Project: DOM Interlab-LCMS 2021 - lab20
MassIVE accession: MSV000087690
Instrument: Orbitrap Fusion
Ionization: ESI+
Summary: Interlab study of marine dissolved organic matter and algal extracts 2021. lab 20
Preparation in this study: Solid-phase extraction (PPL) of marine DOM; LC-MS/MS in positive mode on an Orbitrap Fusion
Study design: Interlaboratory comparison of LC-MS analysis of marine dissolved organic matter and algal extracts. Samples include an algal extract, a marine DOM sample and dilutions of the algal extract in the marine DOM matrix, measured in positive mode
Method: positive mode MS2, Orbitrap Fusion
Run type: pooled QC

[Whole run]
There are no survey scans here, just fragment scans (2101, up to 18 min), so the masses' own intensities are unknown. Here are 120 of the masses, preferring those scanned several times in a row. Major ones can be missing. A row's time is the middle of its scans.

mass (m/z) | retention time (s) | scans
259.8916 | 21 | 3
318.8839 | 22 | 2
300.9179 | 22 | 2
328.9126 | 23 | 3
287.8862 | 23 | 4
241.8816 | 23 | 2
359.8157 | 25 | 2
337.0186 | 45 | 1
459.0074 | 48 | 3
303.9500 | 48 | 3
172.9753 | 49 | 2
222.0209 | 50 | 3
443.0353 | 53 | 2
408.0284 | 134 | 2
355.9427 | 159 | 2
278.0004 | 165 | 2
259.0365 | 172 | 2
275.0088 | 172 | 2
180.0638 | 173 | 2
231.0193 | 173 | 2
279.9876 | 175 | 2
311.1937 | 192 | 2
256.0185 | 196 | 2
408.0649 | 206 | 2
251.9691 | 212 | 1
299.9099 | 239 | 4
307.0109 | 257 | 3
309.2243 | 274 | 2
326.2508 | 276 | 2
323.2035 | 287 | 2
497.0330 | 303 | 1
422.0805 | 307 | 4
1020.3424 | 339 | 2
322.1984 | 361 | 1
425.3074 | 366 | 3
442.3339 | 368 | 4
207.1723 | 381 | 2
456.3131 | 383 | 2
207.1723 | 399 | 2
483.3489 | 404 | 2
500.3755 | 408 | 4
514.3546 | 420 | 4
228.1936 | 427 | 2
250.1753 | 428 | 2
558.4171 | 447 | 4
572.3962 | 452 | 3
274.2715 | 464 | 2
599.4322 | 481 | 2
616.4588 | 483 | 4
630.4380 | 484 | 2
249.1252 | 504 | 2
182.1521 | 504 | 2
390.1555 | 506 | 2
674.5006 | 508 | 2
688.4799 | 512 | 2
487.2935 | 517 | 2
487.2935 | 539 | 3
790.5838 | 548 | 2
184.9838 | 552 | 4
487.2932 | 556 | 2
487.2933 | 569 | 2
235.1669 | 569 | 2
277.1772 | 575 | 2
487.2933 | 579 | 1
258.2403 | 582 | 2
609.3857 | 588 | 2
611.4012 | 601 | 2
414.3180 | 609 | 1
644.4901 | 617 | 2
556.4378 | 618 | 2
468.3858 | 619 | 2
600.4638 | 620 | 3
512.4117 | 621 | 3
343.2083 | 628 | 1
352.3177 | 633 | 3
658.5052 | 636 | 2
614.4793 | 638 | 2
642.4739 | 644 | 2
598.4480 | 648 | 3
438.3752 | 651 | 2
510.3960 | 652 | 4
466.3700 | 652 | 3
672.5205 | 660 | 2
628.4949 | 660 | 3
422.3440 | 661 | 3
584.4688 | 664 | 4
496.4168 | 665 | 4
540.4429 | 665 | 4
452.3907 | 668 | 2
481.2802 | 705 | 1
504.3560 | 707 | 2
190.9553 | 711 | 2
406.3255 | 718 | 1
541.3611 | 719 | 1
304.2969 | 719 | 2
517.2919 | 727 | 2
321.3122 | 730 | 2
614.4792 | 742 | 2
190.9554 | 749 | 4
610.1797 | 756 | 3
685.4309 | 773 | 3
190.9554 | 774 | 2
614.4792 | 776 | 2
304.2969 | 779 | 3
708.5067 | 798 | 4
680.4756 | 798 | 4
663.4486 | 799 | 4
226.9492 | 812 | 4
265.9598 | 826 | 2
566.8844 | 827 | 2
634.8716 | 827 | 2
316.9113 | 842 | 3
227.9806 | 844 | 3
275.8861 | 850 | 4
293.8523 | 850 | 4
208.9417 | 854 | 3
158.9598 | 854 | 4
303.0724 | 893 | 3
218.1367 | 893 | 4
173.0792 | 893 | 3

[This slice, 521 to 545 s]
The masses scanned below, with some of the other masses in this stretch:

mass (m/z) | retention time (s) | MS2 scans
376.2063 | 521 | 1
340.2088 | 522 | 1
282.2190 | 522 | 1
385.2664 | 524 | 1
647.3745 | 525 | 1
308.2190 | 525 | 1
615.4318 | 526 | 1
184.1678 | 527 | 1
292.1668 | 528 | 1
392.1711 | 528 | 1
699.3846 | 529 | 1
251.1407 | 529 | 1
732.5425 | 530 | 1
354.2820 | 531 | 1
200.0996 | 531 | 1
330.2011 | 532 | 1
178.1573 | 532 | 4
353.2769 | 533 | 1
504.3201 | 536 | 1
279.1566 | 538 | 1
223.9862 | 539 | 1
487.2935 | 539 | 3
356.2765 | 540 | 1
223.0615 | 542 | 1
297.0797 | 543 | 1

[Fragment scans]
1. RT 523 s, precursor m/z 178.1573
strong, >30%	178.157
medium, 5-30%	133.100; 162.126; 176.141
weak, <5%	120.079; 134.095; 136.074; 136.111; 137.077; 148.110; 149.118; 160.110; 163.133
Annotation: Ion C12H20N+, likely [M+H]+ of C12H19N; structure open. Class: Benzene and substituted derivatives.
Peak formulas, by exact mass: 120.079 C8H10N+ (C4H10 lost); 133.100 C10H13+ (C2H7N lost); 134.095 C9H12N+ (C3H8 lost); 136.111 C9H14N+ (C3H6 lost); 148.110 C10H14N+ (C2H6 lost); 149.118 C10H15N+•; 162.126 C11H16N+ (CH4 lost); 178.157 C12H20N+ (precursor)
Possible structures for C12H19N [M+H]+ (probability): 0.31 2,6-Diisopropylaniline, CC(C)c1cccc(C(C)C)c1N; 0.69 other

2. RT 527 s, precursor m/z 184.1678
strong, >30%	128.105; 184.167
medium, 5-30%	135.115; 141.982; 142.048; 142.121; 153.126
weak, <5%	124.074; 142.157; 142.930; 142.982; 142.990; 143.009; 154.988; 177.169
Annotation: Ion C11H22NO+, likely [M+H]+ of C11H21NO; structure open.
Peak formulas, by exact mass: 128.105 C7H14NO+ (C4H8 lost); 135.115 C10H15+; 142.121 C8H16NO+ (C3H6 lost); 142.157 C9H20N+ (C2H2O lost); 153.126 C10H17O+ (CH5N lost); 184.167 C11H22NO+ (precursor)

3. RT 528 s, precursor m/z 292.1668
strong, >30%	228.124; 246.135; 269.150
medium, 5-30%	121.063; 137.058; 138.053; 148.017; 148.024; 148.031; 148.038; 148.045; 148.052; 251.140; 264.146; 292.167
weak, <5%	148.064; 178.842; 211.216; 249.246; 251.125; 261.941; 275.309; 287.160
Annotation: No formula scored well. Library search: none.

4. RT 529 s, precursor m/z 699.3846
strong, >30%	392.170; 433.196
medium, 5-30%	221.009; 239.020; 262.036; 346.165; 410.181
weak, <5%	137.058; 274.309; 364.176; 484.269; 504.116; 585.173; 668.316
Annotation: Ranked ion formulas (unconfirmed): C41H52FN4O5+, score 0.59. The first would be C41H51FN4O5 as [M+H]+. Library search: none.

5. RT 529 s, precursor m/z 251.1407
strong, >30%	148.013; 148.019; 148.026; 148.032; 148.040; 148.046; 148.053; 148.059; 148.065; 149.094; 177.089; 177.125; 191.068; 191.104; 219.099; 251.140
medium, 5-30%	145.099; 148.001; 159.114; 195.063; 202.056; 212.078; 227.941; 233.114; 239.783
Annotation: No formula scored well. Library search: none.

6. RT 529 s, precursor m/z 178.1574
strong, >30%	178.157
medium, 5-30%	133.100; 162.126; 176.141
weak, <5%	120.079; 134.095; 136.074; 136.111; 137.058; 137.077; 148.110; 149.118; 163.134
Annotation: Ion C12H20N+, likely [M+H]+ of C12H19N; structure open. Class: Benzene and substituted derivatives.
Peak formulas, by exact mass: 120.079 C8H10N+ (C4H10 lost); 133.100 C10H13+ (C2H7N lost); 134.095 C9H12N+ (C3H8 lost); 136.111 C9H14N+ (C3H6 lost); 148.110 C10H14N+ (C2H6 lost); 149.118 C10H15N+•; 162.126 C11H16N+ (CH4 lost); 178.157 C12H20N+ (precursor)
Possible structures for C12H19N [M+H]+ (probability): 0.31 2,6-Diisopropylaniline, CC(C)c1cccc(C(C)C)c1N; 0.69 other

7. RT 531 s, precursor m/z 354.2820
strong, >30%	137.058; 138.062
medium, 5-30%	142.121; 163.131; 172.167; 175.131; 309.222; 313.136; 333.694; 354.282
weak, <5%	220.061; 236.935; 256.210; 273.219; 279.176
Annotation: No formula scored well. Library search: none.

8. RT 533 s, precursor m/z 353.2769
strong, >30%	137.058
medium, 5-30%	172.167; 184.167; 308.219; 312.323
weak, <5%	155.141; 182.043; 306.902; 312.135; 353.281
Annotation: Losses from the precursor: C2H7N to 308.219. Ranked ion formulas (unconfirmed): C20H37N2O3+, score 0.69. The first would be C20H36N2O3 as [M+H]+. If C20H37N2O3+: peaks explained: 308.219 C18H30NO3+, 184.167 C11H22NO+, 172.167 C10H22NO+, 137.058 C8H9O2+. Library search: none.

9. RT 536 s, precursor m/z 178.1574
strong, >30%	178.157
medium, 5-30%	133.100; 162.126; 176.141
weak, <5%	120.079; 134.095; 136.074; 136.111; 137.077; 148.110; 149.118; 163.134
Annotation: Ion C12H20N+, likely [M+H]+ of C12H19N; structure open. Class: Benzene and substituted derivatives.
Peak formulas, by exact mass: 120.079 C8H10N+ (C4H10 lost); 133.100 C10H13+ (C2H7N lost); 134.095 C9H12N+ (C3H8 lost); 136.111 C9H14N+ (C3H6 lost); 148.110 C10H14N+ (C2H6 lost); 149.118 C10H15N+•; 162.126 C11H16N+ (CH4 lost); 178.157 C12H20N+ (precursor)
Possible structures for C12H19N [M+H]+ (probability): 0.31 2,6-Diisopropylaniline, CC(C)c1cccc(C(C)C)c1N; 0.69 other

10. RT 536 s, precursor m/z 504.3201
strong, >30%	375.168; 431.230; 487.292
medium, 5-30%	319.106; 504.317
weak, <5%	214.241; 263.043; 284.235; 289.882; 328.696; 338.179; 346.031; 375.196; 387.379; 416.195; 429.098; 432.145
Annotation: [M+NH4]+ of C29H43O4P; best candidate, uncertain: CC(C)(C)c1cc2c(c(C(C)(C)C)c1)OP(=O)(O)Oc1c(cc(C(C)(C)C)cc1C(C)(C)C)C2.
Peak formulas, by exact mass: 263.043 C13H12O4P+; 319.106 C17H20O4P+ (C12H27N lost); 375.168 C21H28O4P+ (C8H19N lost); 431.230 C25H36O4P+ (C4H11N lost); 487.292 C29H44O4P+ (NH3 lost); 504.317 C29H47NO4P+ (precursor)
Possible structures for C29H43O4P [M+NH4]+ (probability): 0.62 CC(C)(C)c1cc2c(c(C(C)(C)C)c1)OP(=O)(O)Oc1c(cc(C(C)(C)C)cc1C(C)(C)C)C2; 0.38 other

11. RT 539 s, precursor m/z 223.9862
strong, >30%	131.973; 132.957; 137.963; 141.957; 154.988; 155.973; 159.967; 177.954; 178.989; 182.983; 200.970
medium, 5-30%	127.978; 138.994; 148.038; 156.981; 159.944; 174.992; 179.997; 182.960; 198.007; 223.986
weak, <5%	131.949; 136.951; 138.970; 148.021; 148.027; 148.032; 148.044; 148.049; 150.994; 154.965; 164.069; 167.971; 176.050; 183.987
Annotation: Reads as inorganic or metal-containing ion.

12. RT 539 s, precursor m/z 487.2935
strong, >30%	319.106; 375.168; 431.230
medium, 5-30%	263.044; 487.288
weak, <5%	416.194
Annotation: Appears at about the same time as scan 10, and together they fit one molecule, C29H43O4P, as [M+NH4]+ there and [M+H]+ here. [M+H]+ of C29H43O4P; best candidate, uncertain: CC(C)(C)c1cc2c(c(C(C)(C)C)c1)OP(=O)(O)Oc1c(cc(C(C)(C)C)cc1C(C)(C)C)C2. Class: Organic phosphoric acids and derivatives.
Peak formulas, by exact mass: 263.044 C13H12O4P+; 319.106 C17H20O4P+ (C12H24 lost); 375.168 C21H28O4P+ (C8H16 lost); 431.230 C25H36O4P+ (C4H8 lost); 487.288 C29H44O4P+ (precursor)
Possible structures for C29H43O4P [M+H]+ (probability): 0.54 CC(C)(C)c1cc2c(c(C(C)(C)C)c1)OP(=O)(O)Oc1c(cc(C(C)(C)C)cc1C(C)(C)C)C2; 0.04 CC(C)(C)c1ccc2c(C(C)(C)C)c1Cc1c(C(C)(C)C)ccc(c1C(C)(C)C)OP(=O)(O)O2; 0.04 COP1(=O)Oc2c(cc(C(C)(C)C)cc2C(C)(C)C)-c2cc(C(C)(C)C)cc(C(C)(C)C)c2O1; 0.04 CC(C)(C)c1cc2c(c(C(C)(C)C)c1)Cc1c(cc(C(C)(C)C)cc1C(C)(C)C)OP(=O)(O)O2; 0.34 other

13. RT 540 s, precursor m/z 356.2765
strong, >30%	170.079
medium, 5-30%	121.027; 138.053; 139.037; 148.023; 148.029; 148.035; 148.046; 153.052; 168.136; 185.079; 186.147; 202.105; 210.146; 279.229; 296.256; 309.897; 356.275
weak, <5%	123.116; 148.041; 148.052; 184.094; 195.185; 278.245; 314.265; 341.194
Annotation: Tentative composition C20H38NO4+.
Peak formulas, by exact mass: 121.027 C7H5O2+; 138.053 C7H8NO2+; 139.037 C7H7O3+; 153.052 C8H9O3+; 168.136 C10H18NO+ (C10H20O3 lost); 170.079 C8H12NO3+ (C12H26O lost); 184.094 C9H14NO3+ (C11H24O lost); 185.079 C9H13O4+ (C11H25N lost); 186.147 C10H20NO2+ (C10H18O2 lost); 202.105 C9H16NO4+ (C11H22 lost); 210.146 C12H20NO2+ (C8H18O2 lost); 278.245 C18H32NO+ (C2H6O3 lost); 279.229 C18H31O2+ (C2H7NO2 lost); 296.256 C18H34NO2+ (C2H4O2 lost); 356.275 C20H38NO4+ (precursor)

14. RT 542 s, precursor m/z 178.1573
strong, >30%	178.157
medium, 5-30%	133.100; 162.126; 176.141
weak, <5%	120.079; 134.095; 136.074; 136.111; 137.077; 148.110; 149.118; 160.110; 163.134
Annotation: Ion C12H20N+, likely [M+H]+ of C12H19N; structure open. Class: Benzene and substituted derivatives.
Peak formulas, by exact mass: 120.079 C8H10N+ (C4H10 lost); 133.100 C10H13+ (C2H7N lost); 134.095 C9H12N+ (C3H8 lost); 136.111 C9H14N+ (C3H6 lost); 148.110 C10H14N+ (C2H6 lost); 149.118 C10H15N+•; 162.126 C11H16N+ (CH4 lost); 178.157 C12H20N+ (precursor)
Possible structures for C12H19N [M+H]+ (probability): 0.31 2,6-Diisopropylaniline, CC(C)c1cccc(C(C)C)c1N; 0.69 other

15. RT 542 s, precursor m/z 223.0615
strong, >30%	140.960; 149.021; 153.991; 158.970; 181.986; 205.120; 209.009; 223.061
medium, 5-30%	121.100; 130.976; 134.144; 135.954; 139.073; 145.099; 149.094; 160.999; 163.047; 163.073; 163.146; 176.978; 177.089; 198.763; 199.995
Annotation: No formula scored well. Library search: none.

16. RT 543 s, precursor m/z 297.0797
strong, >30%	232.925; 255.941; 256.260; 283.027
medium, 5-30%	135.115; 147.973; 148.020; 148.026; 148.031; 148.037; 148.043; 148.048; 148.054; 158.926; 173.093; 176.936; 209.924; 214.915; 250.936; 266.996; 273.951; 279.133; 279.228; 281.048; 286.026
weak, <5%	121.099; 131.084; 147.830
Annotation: No formula scored well. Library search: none.

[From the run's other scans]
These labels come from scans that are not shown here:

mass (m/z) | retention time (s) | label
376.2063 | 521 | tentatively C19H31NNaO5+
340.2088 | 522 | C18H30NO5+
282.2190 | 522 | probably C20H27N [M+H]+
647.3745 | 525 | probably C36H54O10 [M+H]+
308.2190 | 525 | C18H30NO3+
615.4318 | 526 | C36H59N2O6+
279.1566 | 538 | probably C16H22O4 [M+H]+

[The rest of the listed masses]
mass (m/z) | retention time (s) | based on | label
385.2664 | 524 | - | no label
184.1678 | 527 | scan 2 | probably C11H21NO [M+H]+
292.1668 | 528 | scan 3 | no label
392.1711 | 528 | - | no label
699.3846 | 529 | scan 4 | no label
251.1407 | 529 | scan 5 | no label
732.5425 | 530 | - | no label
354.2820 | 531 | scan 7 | no label
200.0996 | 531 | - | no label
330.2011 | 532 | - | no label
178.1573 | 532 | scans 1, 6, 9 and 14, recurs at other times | probably C12H19N [M+H]+ (perhaps background, or a peak's tail)
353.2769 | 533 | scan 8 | no label
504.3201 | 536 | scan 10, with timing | probably [M+NH4]+ of the molecule that gives 487.2935 (C29H43O4P), usually a lab contaminant
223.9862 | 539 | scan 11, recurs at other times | probably an inorganic or metal-containing ion (perhaps background, or a peak's tail)
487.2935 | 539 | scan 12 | tentatively CC(C)(C)c1cc2c(c(C(C)(C)C)c1)OP(=O)(O)Oc1c(cc(C(C)(C)C)cc1C(C)(C)C)C2, C29H43O4P [M+H]+, usually a lab contaminant
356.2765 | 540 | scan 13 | tentatively C20H38NO4+
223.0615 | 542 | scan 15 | no label
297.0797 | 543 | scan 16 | no label

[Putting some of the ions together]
- At 539 s, 2 masses probably come from one molecule, tentatively CC(C)(C)c1cc2c(c(C(C)(C)C)c1)OP(=O)(O)Oc1c(cc(C(C)(C)C)cc1C(C)(C)C)C2 (C29H43O4P), usually a lab contaminant: 487.2935 [M+H]+ and 504.3201 [M+NH4]+.